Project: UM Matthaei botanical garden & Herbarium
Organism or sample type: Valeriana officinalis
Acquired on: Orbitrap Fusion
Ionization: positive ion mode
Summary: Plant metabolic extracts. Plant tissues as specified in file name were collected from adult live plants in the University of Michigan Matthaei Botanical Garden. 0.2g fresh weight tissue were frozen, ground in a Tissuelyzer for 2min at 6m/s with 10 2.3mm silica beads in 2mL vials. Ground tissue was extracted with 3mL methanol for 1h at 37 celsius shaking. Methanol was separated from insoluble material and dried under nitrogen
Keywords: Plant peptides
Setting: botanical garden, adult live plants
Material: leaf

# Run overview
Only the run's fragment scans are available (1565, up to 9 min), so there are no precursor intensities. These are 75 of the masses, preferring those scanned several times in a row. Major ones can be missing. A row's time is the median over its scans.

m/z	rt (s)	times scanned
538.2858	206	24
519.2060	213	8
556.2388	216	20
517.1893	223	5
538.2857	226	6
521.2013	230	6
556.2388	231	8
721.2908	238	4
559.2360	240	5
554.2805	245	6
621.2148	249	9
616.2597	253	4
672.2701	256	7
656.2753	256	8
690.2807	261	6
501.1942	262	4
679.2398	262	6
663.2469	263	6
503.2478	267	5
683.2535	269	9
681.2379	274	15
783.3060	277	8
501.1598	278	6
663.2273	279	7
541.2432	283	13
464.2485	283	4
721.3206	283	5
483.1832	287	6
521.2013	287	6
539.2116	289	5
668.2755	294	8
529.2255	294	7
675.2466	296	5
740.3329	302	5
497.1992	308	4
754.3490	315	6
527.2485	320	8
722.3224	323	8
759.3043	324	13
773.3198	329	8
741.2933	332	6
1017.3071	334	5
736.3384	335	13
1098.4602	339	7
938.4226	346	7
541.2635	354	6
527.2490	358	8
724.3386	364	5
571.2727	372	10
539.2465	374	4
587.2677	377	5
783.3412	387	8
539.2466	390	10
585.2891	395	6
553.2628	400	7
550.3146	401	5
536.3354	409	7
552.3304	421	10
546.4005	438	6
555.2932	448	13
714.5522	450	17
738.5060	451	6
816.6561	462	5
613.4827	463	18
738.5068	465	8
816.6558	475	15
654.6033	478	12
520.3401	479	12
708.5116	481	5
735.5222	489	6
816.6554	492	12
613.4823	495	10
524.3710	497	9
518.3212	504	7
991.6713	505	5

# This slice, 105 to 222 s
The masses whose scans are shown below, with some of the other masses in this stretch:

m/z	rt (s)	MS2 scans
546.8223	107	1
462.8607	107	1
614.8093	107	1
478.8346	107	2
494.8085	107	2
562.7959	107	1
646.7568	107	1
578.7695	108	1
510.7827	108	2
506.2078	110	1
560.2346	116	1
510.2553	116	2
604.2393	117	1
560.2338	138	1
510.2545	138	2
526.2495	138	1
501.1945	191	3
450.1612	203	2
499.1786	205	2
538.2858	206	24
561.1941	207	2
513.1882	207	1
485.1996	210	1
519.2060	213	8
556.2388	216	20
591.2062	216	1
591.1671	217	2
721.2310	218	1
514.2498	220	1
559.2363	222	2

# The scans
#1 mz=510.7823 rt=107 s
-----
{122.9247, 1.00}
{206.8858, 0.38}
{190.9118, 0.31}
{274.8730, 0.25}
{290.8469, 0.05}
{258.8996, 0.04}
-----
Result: Reads as inorganic or metal-containing ion.

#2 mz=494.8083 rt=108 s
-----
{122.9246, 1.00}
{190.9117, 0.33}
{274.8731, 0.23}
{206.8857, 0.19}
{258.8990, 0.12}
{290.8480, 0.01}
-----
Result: Reads as inorganic or metal-containing ion.

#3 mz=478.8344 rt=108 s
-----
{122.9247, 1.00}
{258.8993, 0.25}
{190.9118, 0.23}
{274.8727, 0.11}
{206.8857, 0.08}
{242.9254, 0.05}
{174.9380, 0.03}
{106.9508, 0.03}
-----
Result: Reads as inorganic or metal-containing ion.

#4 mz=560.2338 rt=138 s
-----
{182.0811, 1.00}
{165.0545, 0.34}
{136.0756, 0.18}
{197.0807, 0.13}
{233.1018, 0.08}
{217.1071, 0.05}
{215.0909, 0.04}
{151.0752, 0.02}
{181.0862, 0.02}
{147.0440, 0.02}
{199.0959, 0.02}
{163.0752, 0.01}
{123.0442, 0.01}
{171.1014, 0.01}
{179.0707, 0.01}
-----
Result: Peaks explained: 217.1071 C10H17O5+, 197.0807 C10H13O4+, 182.0811 C9H12NO3+, 165.0545 C9H9O3+, 136.0756 C8H10NO+. Composition C25H38NO13+; not identified further. Likely class: Carboxylic acids and derivatives.

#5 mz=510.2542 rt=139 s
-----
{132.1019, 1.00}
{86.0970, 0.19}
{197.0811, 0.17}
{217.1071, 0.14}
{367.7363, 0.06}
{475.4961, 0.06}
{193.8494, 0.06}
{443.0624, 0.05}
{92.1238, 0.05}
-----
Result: Tentative formulas, best first: C22H40NO12+ 0.73. Assuming C22H40NO12+: assigned ions: 217.1071 C10H17O5+, 197.0811 C10H13O4+. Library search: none.

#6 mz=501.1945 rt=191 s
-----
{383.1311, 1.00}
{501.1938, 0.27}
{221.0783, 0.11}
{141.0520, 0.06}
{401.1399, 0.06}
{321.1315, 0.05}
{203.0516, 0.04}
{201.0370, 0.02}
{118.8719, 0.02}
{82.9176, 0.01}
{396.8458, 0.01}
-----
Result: Assigned ions: 383.1311 C16H24NaO9+, 321.1315 C15H22NaO6+, 221.0783 C10H14NaO4+, 141.0520 C5H10NaO3+. [M+Na]+ of C21H34O12; a weak lead is Kanokoside B, CC(C)CC(=O)OC1OC=C(COC2OC(CO)C(O)C(O)C2O)C2CC(O)C(O)(CO)C12 or something close to it. Likely class: Prenol lipids.

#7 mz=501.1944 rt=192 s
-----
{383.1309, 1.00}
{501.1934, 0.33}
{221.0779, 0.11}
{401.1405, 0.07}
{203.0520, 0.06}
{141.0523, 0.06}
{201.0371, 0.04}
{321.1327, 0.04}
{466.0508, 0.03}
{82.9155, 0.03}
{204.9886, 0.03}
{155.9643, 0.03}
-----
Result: Composition C21H34NaO12+; not identified further.

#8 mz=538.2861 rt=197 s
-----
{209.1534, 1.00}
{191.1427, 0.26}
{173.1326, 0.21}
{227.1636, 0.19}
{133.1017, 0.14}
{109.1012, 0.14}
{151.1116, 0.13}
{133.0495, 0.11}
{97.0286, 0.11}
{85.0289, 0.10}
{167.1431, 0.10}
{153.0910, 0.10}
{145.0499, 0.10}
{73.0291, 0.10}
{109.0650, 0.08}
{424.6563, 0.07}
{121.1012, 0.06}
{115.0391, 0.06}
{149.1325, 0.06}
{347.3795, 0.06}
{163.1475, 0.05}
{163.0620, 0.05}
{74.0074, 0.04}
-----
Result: Assigned ions: 173.1326 C13H17+, 133.1017 C10H13+. C24H44NO12+; most likely C24H40O12 as [M+NH4]+. No structure assigned.

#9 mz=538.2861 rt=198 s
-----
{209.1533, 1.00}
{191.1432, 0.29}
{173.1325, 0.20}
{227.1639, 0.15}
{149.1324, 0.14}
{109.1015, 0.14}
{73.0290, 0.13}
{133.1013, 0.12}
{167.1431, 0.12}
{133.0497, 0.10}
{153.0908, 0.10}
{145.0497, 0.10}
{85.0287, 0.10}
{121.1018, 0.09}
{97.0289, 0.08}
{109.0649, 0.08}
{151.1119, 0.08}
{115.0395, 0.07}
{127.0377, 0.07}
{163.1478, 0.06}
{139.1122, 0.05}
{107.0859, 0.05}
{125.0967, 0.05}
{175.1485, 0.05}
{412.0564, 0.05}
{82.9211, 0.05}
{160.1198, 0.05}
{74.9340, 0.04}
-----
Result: Peaks explained: 191.1432 C13H19O+, 173.1325 C13H17+. C24H44NO12+; most likely C24H40O12 as [M+NH4]+. No structure assigned.

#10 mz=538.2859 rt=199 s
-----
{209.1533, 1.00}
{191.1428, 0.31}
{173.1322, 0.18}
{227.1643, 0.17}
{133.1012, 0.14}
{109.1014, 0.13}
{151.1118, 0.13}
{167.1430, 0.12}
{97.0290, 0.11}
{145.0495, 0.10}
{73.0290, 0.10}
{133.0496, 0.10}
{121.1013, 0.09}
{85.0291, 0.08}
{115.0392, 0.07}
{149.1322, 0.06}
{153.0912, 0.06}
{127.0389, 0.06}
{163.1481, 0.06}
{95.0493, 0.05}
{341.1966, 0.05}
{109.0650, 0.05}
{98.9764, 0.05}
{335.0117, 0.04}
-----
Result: C24H44NO12+; most likely C24H40O12 as [M+NH4]+. No structure assigned.

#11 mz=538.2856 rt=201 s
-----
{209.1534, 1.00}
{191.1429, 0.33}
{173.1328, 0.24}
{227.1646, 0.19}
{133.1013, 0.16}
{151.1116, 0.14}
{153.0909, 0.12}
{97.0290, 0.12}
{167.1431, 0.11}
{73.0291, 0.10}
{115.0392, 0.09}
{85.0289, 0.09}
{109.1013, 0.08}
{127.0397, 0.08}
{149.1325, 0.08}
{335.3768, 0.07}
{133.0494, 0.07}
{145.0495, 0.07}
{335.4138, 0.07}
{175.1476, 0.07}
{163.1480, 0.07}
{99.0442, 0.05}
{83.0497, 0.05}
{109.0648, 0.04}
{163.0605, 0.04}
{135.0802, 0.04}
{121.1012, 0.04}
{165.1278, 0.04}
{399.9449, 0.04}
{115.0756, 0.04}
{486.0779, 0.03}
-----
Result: Fragments: 227.1646 C13H23O3+, 191.1429 C13H19O+, 173.1328 C13H17+, 153.0909 C9H13O2+, 151.1116 C10H15O+, 133.1013 C10H13+. C24H44NO12+; most likely C24H40O12 as [M+NH4]+. No structure assigned.

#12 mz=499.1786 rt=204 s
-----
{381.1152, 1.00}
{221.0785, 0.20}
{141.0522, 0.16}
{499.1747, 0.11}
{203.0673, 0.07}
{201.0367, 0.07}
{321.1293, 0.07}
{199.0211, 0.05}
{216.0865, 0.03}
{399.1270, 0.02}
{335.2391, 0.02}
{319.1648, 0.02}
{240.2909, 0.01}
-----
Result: C21H32NaO12+; most likely C21H32O12 as [M+Na]+. No structure assigned.

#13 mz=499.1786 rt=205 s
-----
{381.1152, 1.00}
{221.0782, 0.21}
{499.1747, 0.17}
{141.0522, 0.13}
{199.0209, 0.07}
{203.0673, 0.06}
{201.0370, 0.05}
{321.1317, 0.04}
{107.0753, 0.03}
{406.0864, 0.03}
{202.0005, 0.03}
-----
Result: Fragment formulas: 321.1317 C15H22NaO6+, 201.0370 C6H10NaO6+, 141.0522 C5H10NaO3+. C21H32NaO12+; most likely C21H32O12 as [M+Na]+. No structure assigned.

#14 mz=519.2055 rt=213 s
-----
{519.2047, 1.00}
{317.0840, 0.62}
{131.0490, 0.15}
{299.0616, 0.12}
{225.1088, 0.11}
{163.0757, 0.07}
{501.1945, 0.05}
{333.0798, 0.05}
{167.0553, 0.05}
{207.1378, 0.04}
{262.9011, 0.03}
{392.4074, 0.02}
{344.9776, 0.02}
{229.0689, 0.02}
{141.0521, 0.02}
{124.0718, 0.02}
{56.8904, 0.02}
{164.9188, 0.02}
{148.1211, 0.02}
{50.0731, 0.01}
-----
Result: Fragments: 299.0616 C9H15O11+, 163.0757 C10H11O2+, 131.0490 C9H7O+. C21H36NaO13+; most likely C21H36O13 as [M+Na]+. No structure assigned.

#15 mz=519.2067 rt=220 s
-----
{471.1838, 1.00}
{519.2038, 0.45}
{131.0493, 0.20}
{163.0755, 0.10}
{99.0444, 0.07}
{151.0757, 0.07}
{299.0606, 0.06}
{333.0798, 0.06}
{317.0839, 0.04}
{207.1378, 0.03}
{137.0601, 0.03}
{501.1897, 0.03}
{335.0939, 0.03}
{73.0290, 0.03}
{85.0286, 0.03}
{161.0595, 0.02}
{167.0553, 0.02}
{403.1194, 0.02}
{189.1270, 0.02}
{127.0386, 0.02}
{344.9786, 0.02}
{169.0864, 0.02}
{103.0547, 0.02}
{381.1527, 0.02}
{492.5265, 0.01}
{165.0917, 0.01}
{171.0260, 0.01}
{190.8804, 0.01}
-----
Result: C21H36NaO13+; most likely C21H36O13 as [M+Na]+. No structure assigned. A better scan would help confirm this.

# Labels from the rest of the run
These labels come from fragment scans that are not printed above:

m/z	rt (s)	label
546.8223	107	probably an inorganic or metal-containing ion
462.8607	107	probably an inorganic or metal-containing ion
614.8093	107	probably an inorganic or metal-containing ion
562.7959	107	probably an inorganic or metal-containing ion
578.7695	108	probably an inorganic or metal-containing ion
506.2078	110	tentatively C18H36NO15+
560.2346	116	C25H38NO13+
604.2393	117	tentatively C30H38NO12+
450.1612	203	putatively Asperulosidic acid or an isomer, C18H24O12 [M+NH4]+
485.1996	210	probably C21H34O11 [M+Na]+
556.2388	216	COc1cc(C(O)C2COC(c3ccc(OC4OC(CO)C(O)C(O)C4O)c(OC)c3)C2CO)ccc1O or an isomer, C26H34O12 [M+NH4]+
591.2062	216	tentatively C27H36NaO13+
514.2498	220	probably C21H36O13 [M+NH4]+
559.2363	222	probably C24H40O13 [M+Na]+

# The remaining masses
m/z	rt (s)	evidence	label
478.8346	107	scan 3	probably an inorganic or metal-containing ion
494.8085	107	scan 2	probably an inorganic or metal-containing ion
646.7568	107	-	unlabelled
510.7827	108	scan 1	probably an inorganic or metal-containing ion
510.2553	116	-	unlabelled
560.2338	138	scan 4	C25H38NO13+
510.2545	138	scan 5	unlabelled
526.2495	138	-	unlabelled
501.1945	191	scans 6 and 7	tentatively Kanokoside B or an isomer, C21H34O12 [M+Na]+
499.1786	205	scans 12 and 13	probably C21H32O12 [M+Na]+
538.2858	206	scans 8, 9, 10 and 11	probably C24H40O12 [M+NH4]+
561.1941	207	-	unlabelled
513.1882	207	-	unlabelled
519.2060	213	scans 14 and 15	probably C21H36O13 [M+Na]+
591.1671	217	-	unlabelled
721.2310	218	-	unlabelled